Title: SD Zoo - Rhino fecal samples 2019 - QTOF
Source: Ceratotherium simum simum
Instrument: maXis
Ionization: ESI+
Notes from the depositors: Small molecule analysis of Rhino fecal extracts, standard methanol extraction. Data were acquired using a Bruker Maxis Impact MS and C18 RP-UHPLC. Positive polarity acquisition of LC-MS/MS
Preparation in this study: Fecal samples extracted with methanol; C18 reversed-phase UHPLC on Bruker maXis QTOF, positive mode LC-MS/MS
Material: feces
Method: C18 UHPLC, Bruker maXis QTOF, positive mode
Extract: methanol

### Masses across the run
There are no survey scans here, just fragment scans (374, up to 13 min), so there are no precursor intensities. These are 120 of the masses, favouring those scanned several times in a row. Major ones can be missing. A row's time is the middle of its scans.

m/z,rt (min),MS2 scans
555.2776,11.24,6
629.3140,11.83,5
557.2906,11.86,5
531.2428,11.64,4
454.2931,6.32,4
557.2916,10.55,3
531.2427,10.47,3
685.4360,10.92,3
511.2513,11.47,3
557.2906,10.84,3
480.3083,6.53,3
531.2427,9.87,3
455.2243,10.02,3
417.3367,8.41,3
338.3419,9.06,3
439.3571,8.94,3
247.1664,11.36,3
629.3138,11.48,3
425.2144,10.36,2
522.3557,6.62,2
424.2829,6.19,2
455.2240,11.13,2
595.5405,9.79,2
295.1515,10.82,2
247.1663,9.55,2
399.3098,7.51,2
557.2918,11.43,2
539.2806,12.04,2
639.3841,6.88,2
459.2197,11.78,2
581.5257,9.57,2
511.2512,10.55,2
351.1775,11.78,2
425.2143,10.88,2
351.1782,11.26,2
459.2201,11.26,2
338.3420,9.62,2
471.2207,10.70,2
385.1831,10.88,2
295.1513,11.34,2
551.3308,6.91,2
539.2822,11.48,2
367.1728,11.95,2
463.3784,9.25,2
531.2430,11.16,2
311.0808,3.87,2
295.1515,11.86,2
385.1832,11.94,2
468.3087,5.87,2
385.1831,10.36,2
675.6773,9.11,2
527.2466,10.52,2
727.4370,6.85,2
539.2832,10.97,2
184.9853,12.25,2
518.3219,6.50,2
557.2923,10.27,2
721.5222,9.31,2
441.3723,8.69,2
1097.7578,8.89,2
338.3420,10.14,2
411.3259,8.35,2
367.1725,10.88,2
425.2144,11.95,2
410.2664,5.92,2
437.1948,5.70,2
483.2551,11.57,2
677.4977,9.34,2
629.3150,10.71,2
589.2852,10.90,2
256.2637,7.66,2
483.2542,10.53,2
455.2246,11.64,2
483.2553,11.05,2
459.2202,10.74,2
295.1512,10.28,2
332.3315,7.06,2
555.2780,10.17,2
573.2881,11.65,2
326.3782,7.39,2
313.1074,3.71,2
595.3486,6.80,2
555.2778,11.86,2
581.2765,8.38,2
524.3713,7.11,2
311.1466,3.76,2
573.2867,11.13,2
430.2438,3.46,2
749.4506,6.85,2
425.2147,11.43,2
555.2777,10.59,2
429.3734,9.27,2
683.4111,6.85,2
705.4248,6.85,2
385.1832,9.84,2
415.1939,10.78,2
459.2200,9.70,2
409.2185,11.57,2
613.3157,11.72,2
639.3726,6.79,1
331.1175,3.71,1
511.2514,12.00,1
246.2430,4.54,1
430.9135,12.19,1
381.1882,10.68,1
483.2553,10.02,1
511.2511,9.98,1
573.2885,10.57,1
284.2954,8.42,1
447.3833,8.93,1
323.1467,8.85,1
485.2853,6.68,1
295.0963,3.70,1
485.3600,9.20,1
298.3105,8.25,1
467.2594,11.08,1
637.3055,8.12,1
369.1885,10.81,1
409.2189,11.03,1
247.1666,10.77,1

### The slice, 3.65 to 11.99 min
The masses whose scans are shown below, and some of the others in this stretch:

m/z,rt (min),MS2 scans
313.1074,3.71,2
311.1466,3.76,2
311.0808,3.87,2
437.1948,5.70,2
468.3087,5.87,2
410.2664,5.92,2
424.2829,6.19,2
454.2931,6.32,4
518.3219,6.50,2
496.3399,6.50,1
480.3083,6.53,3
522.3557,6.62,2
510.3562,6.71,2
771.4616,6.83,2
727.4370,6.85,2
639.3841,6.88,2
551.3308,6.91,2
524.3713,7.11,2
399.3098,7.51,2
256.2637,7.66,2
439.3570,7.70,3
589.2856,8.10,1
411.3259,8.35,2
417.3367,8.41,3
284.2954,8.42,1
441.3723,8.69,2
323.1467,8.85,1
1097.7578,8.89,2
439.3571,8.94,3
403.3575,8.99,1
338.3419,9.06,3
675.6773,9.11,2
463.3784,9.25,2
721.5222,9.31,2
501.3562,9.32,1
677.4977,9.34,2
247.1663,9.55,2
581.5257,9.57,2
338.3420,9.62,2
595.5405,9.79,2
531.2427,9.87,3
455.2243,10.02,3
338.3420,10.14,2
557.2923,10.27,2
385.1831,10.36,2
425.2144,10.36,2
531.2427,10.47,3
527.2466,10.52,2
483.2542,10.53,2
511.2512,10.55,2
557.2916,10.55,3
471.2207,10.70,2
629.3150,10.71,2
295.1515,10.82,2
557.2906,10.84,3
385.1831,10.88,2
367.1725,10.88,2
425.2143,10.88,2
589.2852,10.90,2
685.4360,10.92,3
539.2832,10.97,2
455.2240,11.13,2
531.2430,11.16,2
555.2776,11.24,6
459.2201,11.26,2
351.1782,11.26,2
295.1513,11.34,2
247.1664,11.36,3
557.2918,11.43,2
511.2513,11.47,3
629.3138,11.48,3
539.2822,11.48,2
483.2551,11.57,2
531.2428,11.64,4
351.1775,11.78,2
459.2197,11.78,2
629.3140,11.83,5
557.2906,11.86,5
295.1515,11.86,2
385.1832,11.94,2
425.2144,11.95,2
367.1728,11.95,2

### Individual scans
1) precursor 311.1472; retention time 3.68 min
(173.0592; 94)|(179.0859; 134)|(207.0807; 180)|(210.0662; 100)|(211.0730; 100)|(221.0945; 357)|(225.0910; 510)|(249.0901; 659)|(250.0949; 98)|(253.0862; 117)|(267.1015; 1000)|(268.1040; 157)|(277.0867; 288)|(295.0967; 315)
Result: Likely calcium adduct ion: CaC14H27N2OS+. Estimated probability 0.58.

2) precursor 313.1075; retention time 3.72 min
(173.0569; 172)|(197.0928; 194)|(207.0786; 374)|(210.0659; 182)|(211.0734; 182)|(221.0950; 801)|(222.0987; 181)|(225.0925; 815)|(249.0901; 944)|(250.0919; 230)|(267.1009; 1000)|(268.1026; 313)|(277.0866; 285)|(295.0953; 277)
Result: Composition C18H17O5+; not identified further. Another ion of the same compound would help confirm this. Estimated probability 0.92.
Annotated peaks: 295.0953 C18H15O4+ loss of H2O; 277.0866 C18H13O3+ loss of 2 H2O; 267.1009 C17H15O3+ loss of CH2O2; 249.0901 C17H13O2+ loss of CH2O2 + H2O; 221.0950 C16H13O+ loss of C2H4O4

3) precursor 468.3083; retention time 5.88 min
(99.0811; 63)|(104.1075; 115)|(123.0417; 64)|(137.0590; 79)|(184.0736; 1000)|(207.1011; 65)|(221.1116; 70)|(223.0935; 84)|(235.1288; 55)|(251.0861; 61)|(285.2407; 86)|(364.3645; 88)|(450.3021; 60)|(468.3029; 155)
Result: Fragments are those of a lysophosphatidylcholine. Mass fits LPC 14:0, C22H46NO7P, as [M+H]+.
Annotated peaks: 468.3029 C22H47NO7P+ (precursor); 285.2407 C17H33O3+; 207.1011 C12H15O3+; 184.0736 C5H15NO4P+; 104.1075 C5H14NO+; 99.0811 C6H11O+

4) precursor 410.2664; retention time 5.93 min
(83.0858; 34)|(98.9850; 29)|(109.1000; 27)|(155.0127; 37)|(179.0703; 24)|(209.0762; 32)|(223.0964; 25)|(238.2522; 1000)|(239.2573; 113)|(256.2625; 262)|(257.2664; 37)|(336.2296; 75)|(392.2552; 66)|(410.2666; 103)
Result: Lipid LPE O-14:1 (C19H40NO6P, [M+H]+); chains and positions are not fixed. Estimated probability 0.92.
Annotated peaks: 410.2666 C19H41NO6P+ (precursor); 392.2552 C19H39NO5P+ loss of H2O; 336.2296 C16H35NO4P+ loss of C3H6O2; 256.2625 C16H34NO+; 238.2522 C16H32N+

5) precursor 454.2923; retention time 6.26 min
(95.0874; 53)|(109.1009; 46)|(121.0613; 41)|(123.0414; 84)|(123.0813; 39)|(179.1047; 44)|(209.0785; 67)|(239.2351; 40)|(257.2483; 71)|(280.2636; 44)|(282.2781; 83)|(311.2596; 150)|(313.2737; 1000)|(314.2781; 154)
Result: LPE 16:0, C21H44NO7P, [M+H]+; lysophosphatidylethanolamine by its class-specific fragments. Branching and the place of the chain on the backbone are not determined.
Annotated peaks: 313.2737 C19H37O3+; 282.2781 C18H36NO+; 280.2636 C18H34NO+; 257.2483 C16H33O2+; 109.1009 C8H13+

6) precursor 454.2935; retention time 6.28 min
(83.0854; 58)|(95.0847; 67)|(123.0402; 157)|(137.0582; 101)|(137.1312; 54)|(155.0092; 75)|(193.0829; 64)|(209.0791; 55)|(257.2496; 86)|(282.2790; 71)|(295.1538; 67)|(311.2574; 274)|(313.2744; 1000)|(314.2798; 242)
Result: Level 3: LPE 16:0 | C21H44NO7P | [M+H]+.
Annotated peaks: 313.2744 C19H37O3+; 311.2574 C19H35O3+; 282.2790 C18H36NO+; 155.0092 C3H8O5P+; 95.0847 C7H11+; 83.0854 C6H11+

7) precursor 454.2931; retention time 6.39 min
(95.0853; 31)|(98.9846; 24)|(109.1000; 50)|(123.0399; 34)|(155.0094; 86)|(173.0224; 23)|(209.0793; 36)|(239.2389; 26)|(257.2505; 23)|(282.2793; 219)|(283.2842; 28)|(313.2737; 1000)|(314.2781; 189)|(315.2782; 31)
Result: Level 3: LPE 16:0 | C21H44NO7P | [M+H]+.
Annotated peaks: 313.2737 C19H37O3+; 282.2793 C18H36NO+; 155.0094 C3H8O5P+; 109.1000 C8H13+

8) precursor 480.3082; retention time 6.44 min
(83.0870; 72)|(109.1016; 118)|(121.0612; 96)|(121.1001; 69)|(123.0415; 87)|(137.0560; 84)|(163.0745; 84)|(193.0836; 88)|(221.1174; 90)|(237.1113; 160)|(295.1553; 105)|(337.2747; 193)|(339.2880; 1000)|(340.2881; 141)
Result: LPE 18:1, C23H46NO7P, [M+H]+; lysophosphatidylethanolamine by its class-specific fragments.
Annotated peaks: 339.2880 C21H39O3+; 337.2747 C21H37O3+; 221.1174 C13H17O3+; 163.0745 C10H11O2+; 121.1001 C9H13+; 109.1016 C8H13+

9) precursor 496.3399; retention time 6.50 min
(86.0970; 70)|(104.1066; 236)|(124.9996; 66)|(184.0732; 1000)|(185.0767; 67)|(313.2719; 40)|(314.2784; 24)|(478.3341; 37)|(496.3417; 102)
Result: LPC 16:0, C24H50NO7P, [M+H]+; lysophosphatidylcholine by its class-specific fragments.
Annotated peaks: 496.3417 C24H51NO7P+ (precursor); 184.0732 C5H15NO4P+; 124.9996 C2H6O4P+; 104.1066 C5H14NO+; 86.0970 C5H12N+

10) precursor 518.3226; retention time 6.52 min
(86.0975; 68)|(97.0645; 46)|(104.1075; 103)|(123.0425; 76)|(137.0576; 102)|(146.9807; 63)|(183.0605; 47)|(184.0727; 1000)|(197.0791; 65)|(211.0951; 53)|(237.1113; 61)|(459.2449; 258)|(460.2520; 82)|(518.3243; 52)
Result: Comes out with scan 9, and the two masses fit one molecule, C24H50NO7P, as [M+H]+ there and [M+Na]+ here. The ion is then C24H50NNaO7P+.
Annotated peaks: 518.3243 C24H50NNaO7P+ (precursor); 459.2449 C21H41NaO7P+ loss of C3H9N; 211.0951 C11H15O4+; 146.9807 C2H5NaO4P+; 104.1075 C5H14NO+; 97.0645 C6H9O+

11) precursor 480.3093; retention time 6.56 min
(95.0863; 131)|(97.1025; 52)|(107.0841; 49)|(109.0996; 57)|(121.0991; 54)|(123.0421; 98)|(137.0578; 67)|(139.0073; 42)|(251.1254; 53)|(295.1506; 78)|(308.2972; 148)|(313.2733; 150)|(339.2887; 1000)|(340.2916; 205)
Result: lysophosphatidylethanolamine; LPE 18:1; C23H46NO7P; [M+H]+. The chain is known only by its carbons and double bonds.
Annotated peaks: 339.2887 C21H39O3+; 313.2733 C19H37O3+; 95.0863 C7H11+

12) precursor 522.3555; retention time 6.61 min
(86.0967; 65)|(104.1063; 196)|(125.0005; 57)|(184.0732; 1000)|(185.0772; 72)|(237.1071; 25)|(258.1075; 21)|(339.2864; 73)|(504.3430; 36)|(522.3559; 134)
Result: LPC 18:1, C26H52NO7P, [M+H]+; lysophosphatidylcholine by its class-specific fragments.
Annotated peaks: 522.3559 C26H53NO7P+ (precursor); 184.0732 C5H15NO4P+; 125.0005 C2H6O4P+; 104.1063 C5H14NO+; 86.0967 C5H12N+

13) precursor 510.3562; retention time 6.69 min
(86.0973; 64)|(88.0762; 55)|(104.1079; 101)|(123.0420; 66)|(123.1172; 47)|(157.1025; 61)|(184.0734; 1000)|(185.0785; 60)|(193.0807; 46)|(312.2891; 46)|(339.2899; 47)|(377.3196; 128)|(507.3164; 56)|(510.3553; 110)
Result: Lipid: LPC 17:0 (C25H52NO7P, [M+H]+).
Annotated peaks: 510.3553 C25H53NO7P+ (precursor); 339.2899 C21H39O3+; 312.2891 C19H38NO2+; 184.0734 C5H15NO4P+; 123.1172 C9H15+; 88.0762 C4H10NO+

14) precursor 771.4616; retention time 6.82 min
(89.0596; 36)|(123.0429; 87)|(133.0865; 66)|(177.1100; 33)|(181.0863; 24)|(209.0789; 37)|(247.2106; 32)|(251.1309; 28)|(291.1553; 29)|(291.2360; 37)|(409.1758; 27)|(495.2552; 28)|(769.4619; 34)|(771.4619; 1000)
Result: Fragments with one fitting formula: 133.0865 C6H13O3+, 89.0596 C4H9O2+. Commonly read as 133.0865 (polyethylene glycol unit), 89.0596 (polyethylene glycol unit), though other structures fit. No confident formula. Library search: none.

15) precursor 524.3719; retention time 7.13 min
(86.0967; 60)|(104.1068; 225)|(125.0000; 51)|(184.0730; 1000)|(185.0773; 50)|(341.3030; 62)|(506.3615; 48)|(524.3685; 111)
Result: LPC 18:0, C26H54NO7P, [M+H]+; lysophosphatidylcholine by its class-specific fragments.
Annotated peaks: 524.3685 C26H55NO7P+ (precursor); 506.3615 C26H53NO6P+ loss of H2O; 341.3030 C21H41O3+; 184.0730 C5H15NO4P+; 125.0000 C2H6O4P+; 104.1068 C5H14NO+; 86.0967 C5H12N+

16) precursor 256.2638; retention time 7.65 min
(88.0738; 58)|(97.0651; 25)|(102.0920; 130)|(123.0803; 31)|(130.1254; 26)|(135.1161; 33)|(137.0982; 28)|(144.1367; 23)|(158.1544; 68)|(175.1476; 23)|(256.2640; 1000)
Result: C16H34NO+; most likely C16H33NO as [M+H]+. No structure assigned. Estimated probability 0.93.
Annotated peaks: 256.2640 C16H34NO+ (precursor); 158.1544 C9H20NO+ loss of C7H14; 135.1161 C10H15+; 102.0920 C5H12NO+; 97.0651 C6H9O+
Chance of each structure for C16H33NO [M+H]+: N-heptylnonanamide, CCCCCCCCC(=O)NCCCCCCC 0.38; N-undecylpentanamide, CCCCCCCCCCCNC(=O)CCCC 0.17; N-heptyl-7-methyloctanamide, CCCCCCCNC(=O)CCCCCC(C)C 0.04; N-tetradecylacetamide, CCCCCCCCCCCCCCNC(C)=O 0.03; other 0.38

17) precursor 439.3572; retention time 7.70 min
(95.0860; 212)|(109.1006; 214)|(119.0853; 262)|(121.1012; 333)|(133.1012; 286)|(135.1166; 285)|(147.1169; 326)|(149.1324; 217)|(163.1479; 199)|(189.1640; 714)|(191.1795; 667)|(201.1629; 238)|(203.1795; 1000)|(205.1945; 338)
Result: Composition C30H47O2+; not identified further. Estimated probability 1.00. Likely class: Prenol lipids.
Annotated peaks: 205.1945 C15H25+; 203.1795 C15H23+; 201.1629 C15H21+; 191.1795 C14H23+; 189.1640 C14H21+; 163.1479 C12H19+; 149.1324 C11H17+; 147.1169 C11H15+; 135.1166 C10H15+; 133.1012 C10H13+; 121.1012 C9H13+; 119.0853 C9H11+; 109.1006 C8H13+; 95.0860 C7H11+

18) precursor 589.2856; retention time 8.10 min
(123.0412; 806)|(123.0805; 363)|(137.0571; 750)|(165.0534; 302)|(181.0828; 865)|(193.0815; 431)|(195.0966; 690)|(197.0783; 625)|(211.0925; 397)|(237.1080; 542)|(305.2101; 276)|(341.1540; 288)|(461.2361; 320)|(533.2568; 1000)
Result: Fragments with one fitting formula: 123.0805 C8H11O+. No confident formula. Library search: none.

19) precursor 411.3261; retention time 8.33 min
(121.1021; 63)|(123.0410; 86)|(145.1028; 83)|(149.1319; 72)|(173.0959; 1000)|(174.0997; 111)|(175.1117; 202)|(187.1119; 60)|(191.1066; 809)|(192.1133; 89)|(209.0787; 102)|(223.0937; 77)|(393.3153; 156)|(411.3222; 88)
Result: Composition C28H43O2+; not identified further. Estimated probability 1.00. Likely class: Steroids and steroid derivatives.
Annotated peaks: 411.3222 C28H43O2+ (precursor); 393.3153 C28H41O+ loss of H2O; 191.1066 C12H15O2+; 187.1119 C13H15O+; 175.1117 C12H15O+; 173.0959 C12H13O+; 149.1319 C11H17+

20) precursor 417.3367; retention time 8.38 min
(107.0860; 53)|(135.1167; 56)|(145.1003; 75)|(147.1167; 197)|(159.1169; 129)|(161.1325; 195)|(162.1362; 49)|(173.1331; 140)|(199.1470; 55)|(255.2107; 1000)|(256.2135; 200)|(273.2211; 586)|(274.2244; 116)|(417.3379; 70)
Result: Tentative: Tigogenin (C27H44O3, [M+H]+), CC1CCC2(OC1)OC1CC3C4CCC5CC(O)CCC5(C)C4CCC3(C)C1C2C, or a close isomer. Class: Lipids and lipid-like molecules / Prenol lipids.
Annotated peaks: 417.3379 C27H45O3+ (precursor); 273.2211 C19H29O+; 255.2107 C19H27+; 199.1470 C15H19+; 161.1325 C12H17+; 159.1169 C12H15+; 147.1167 C11H15+; 145.1003 C11H13+; 135.1167 C10H15+; 107.0860 C8H11+

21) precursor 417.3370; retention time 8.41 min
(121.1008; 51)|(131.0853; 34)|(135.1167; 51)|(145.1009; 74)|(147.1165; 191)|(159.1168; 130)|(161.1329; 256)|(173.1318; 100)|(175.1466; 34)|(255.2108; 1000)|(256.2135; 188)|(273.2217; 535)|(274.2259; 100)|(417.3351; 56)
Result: Tentative: Tigogenin (C27H44O3, [M+H]+), CC1CCC2(OC1)OC1CC3C4CCC5CC(O)CCC5(C)C4CCC3(C)C1C2C, or a close isomer. Class: Prenol lipids.
Annotated peaks: 417.3351 C27H45O3+ (precursor); 273.2217 C19H29O+; 255.2108 C19H27+; 173.1318 C13H17+; 161.1329 C12H17+; 159.1168 C12H15+; 147.1165 C11H15+; 145.1009 C11H13+; 135.1167 C10H15+; 131.0853 C10H11+; 121.1008 C9H13+

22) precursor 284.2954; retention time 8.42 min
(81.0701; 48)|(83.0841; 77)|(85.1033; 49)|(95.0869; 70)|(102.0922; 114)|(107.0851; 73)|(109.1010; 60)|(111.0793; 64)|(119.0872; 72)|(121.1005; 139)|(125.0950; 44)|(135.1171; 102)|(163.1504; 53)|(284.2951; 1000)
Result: Best ion formula, uncertain: C18H38NO+. Estimated probability 0.71.
Annotated peaks: 284.2951 C18H38NO+ (precursor); 135.1171 C10H15+; 125.0950 C8H13O+; 121.1005 C9H13+; 111.0793 C7H11O+; 109.1010 C8H13+; 107.0851 C8H11+; 81.0701 C6H9+

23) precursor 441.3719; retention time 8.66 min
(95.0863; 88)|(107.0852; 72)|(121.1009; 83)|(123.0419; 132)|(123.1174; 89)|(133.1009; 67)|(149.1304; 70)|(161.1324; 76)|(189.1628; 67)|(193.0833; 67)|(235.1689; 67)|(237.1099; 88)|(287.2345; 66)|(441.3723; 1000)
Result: Composition C30H49O2+; not identified further.

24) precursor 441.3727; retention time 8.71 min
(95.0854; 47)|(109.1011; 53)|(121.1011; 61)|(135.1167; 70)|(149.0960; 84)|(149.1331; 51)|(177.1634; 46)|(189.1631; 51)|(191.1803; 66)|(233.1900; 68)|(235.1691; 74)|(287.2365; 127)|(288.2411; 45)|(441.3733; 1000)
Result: Level 3: C30H48O2 | [M+H]+ | 11-oxo-alpha-amyrin or isomer | CC1CCC2(C)CCC3(C)C(=CC(=O)C4C5(C)CCC(O)C(C)(C)C5CCC43C)C2C1C. Belongs to Prenol lipids.
Annotated peaks: 441.3733 C30H49O2+ (precursor); 287.2365 C20H31O+; 235.1691 C15H23O2+; 233.1900 C16H25O+; 189.1631 C14H21+; 177.1634 C13H21+; 149.1331 C11H17+; 149.0960 C10H13O+; 135.1167 C10H15+; 121.1011 C9H13+; 109.1011 C8H13+; 95.0854 C7H11+

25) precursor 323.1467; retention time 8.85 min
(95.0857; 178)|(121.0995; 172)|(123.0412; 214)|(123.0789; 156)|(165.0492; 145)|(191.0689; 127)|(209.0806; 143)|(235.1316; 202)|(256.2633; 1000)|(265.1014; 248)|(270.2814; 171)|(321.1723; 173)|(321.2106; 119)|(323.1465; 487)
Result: Best ion formula, uncertain: C15H24NaO6+. This spectrum alone may not be enough to confirm it.

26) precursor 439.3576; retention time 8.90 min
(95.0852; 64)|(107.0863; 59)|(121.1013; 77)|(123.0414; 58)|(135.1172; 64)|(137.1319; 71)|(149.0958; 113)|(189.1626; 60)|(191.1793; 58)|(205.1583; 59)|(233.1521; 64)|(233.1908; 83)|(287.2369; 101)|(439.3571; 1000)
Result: C30H47O2+; most likely C30H46O2 as [M+H]+. No structure assigned. Estimated probability 0.93. Likely class: Prenol lipids.
Annotated peaks: 439.3571 C30H47O2+ (precursor); 287.2369 C20H31O+; 233.1521 C15H21O2+; 205.1583 C14H21O+; 191.1793 C14H23+; 189.1626 C14H21+; 149.0958 C10H13O+; 137.1319 C10H17+; 135.1172 C10H15+; 121.1013 C9H13+; 107.0863 C8H11+; 95.0852 C7H11+

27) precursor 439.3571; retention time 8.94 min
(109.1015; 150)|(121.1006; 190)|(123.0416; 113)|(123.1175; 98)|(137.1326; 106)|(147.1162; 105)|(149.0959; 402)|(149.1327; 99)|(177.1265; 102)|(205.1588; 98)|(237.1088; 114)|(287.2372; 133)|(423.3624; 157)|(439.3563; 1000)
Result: Composition C30H47O2+; not identified further. Estimated probability 1.00.
Annotated peaks: 439.3563 C30H47O2+ (precursor); 287.2372 C20H31O+; 205.1588 C14H21O+; 177.1265 C12H17O+; 149.1327 C11H17+; 149.0959 C10H13O+; 147.1162 C11H15+; 137.1326 C10H17+; 123.1175 C9H15+; 121.1006 C9H13+; 109.1015 C8H13+

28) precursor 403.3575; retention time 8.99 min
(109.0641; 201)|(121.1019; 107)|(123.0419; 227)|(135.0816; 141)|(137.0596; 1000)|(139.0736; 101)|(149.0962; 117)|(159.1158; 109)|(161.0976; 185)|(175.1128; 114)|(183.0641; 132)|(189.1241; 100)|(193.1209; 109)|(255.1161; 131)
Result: Best ion formula, uncertain: C27H47O2+. Estimated probability 0.84.
Annotated peaks: 193.1209 C12H17O2+; 159.1158 C12H15+; 149.0962 C10H13O+; 121.1019 C9H13+; 109.0641 C7H9O+
Chance of each structure for C27H46O2 [M+H]+: 25-Hydroxycholesterol, CC(CCCC(C)(C)O)C1CCC2C3CC=C4CC(O)CCC4(C)C3CCC12C 0.28; cholest-5-ene-3beta,24-diol, CC(C)C(O)CCC(C)C1CCC2C3CC=C4CC(O)CCC4(C)C3CCC12C 0.11; delta-Tocopherol, Cc1cc(O)cc2c1OC(C)(CCCC(C)CCCC(C)CCCC(C)C)CC2 0.10; 2-methyl-6-phytylhydroquinone, CC(=CCc1cc(O)cc(C)c1O)CCCC(C)CCCC(C)CCCC(C)C 0.03; other 0.48

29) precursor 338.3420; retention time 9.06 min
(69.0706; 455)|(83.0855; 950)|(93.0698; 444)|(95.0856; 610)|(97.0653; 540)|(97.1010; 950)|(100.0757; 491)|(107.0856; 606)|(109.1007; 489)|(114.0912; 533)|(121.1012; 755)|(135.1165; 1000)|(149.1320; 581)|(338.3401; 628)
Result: Composition C22H44NO+; not identified further. Estimated probability 1.00. Likely class: Fatty Acyls.
Annotated peaks: 338.3401 C22H44NO+ (precursor); 149.1320 C11H17+; 135.1165 C10H15+; 121.1012 C9H13+; 114.0912 C6H12NO+; 109.1007 C8H13+; 107.0856 C8H11+; 100.0757 C5H10NO+; 97.1010 C7H13+; 97.0653 C6H9O+; 95.0856 C7H11+; 93.0698 C7H9+; 83.0855 C6H11+; 69.0706 C5H9+

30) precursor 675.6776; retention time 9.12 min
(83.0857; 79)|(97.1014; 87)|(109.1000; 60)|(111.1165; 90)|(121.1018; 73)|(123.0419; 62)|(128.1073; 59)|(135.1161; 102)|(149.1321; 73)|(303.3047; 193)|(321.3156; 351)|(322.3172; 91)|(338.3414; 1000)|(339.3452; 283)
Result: Composition C44H87N2O2+; not identified further. Estimated probability 0.99. Likely class: Fatty Acyls.
Annotated peaks: 338.3414 C22H44NO+; 321.3156 C22H41O+; 303.3047 C22H39+; 149.1321 C11H17+; 135.1161 C10H15+; 128.1073 C7H14NO+; 121.1018 C9H13+; 111.1165 C8H15+; 109.1000 C8H13+; 97.1014 C7H13+; 83.0857 C6H11+

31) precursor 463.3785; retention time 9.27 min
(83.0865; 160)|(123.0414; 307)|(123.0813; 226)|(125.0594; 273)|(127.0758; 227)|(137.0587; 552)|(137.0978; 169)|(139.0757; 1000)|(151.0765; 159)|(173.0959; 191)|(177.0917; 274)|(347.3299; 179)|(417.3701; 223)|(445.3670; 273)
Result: Composition C29H51O4+; not identified further. Estimated probability 0.96.
Annotated peaks: 445.3670 C29H49O3+ loss of H2O; 417.3701 C28H49O2+ loss of CH2O2; 347.3299 C24H43O+; 173.0959 C12H13O+; 139.0757 C8H11O2+; 127.0758 C7H11O2+; 125.0594 C7H9O2+
Chance of each structure for C29H50O4 [M+H]+: Alpha-Tocospiro A, CC(=O)C1(O)C(C)=C(C)C(=O)C12CCC(C)(CCCC(C)CCCC(C)CCCC(C)C)O2 0.16; other 0.84

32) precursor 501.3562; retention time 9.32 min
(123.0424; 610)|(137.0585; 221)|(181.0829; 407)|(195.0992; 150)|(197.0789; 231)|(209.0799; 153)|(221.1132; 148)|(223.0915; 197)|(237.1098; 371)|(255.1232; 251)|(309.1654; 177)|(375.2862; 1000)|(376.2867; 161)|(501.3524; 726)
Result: No confident formula. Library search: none.

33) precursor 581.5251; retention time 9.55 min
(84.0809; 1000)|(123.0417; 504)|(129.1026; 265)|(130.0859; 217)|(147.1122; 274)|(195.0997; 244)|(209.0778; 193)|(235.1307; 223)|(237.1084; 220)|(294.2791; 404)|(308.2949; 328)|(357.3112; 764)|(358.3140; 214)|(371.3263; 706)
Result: C35H69N2O4+; most likely C35H68N2O4 as [M+H]+. No structure assigned.

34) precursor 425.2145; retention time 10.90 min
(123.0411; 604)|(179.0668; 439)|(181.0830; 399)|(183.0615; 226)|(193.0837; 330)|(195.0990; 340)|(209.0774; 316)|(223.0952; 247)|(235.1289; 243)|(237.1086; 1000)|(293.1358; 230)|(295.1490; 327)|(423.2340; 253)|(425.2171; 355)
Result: C20H34NaO8+; most likely C20H34O8 as [M+Na]+. No structure assigned. Estimated probability 0.90.
Annotated peaks: 425.2171 C20H34NaO8+ (precursor); 293.1358 C14H22NaO5+

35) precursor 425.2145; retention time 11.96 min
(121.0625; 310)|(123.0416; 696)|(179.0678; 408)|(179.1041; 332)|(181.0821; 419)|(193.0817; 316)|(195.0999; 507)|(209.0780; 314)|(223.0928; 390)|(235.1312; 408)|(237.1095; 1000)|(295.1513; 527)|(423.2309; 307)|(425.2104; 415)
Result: C20H34NaO8+; most likely C20H34O8 as [M+Na]+. No structure assigned. Estimated probability 0.90.
Annotated peaks: 425.2104 C20H34NaO8+ (precursor); 179.1041 C9H16NaO2+

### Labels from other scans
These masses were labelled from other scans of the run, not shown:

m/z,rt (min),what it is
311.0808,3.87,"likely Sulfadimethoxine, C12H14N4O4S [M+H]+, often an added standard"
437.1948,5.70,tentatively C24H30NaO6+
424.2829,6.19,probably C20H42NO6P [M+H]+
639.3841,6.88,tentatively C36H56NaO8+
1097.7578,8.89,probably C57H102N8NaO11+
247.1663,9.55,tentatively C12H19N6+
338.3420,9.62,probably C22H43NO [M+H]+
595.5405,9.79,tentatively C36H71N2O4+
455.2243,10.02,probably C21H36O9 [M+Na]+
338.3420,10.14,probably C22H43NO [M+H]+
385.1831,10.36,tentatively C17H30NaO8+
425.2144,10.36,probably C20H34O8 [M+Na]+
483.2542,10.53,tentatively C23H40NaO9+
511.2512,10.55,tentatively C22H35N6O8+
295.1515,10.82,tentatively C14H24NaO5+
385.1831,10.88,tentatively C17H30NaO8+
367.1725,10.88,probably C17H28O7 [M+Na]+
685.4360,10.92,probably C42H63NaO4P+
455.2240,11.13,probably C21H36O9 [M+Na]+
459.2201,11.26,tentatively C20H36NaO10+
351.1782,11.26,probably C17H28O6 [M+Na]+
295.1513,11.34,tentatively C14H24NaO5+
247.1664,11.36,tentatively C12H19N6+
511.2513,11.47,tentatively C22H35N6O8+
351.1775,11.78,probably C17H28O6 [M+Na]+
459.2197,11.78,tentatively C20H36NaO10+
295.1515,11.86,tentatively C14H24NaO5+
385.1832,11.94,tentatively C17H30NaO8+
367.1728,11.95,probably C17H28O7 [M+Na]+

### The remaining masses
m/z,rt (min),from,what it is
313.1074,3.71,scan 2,probably C18H17O5+
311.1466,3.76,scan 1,probably a calcium adduct ion
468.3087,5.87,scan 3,"LPC 14:0, C22H46NO7P [M+H]+"
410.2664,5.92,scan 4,"LPE O-14:1, C19H40NO6P [M+H]+"
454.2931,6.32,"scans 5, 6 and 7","LPE 16:0, C21H44NO7P [M+H]+"
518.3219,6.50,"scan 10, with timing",probably [M+Na]+ of the molecule that gives 496.3399 (LPC 16:0)
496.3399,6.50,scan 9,"LPC 16:0, C24H50NO7P [M+H]+"
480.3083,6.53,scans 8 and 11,"LPE 18:1, C23H46NO7P [M+H]+"
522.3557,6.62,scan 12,"LPC 18:1, C26H52NO7P [M+H]+"
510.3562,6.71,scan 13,"LPC 17:0, C25H52NO7P [M+H]+"
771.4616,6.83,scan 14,unassigned
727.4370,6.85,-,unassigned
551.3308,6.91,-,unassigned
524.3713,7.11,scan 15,"LPC 18:0, C26H54NO7P [M+H]+"
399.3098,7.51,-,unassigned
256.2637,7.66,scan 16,probably C16H33NO [M+H]+
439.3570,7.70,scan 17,C30H47O2+
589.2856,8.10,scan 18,unassigned
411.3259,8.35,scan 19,C28H43O2+
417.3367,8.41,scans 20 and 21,"tentatively Tigogenin or an isomer, C27H44O3 [M+H]+"
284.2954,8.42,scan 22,tentatively C18H38NO+
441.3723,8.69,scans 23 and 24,"tentatively 11-oxo-alpha-amyrin or an isomer, C30H48O2 [M+H]+"
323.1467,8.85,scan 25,tentatively C15H24NaO6+
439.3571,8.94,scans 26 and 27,probably C30H46O2 [M+H]+
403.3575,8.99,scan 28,tentatively C27H47O2+
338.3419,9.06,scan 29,C22H44NO+
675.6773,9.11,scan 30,C44H87N2O2+
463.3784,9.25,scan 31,C29H51O4+
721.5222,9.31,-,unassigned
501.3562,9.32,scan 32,unassigned
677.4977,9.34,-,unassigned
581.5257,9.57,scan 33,probably C35H68N2O4 [M+H]+
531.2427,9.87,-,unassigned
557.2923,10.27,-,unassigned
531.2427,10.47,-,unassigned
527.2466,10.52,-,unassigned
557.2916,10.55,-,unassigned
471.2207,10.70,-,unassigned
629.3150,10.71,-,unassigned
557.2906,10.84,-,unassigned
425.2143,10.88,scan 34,probably C20H34O8 [M+Na]+
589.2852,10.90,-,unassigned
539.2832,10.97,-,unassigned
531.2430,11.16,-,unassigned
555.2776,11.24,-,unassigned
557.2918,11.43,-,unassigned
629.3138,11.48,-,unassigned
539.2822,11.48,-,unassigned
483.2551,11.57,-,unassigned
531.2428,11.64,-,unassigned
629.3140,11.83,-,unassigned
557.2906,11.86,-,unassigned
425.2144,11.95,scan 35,probably C20H34O8 [M+Na]+

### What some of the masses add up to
- At 6.50 min, 2 masses probably come from one molecule, LPC 16:0 (C24H50NO7P): 496.3399 [M+H]+ and 518.3219 [M+Na]+.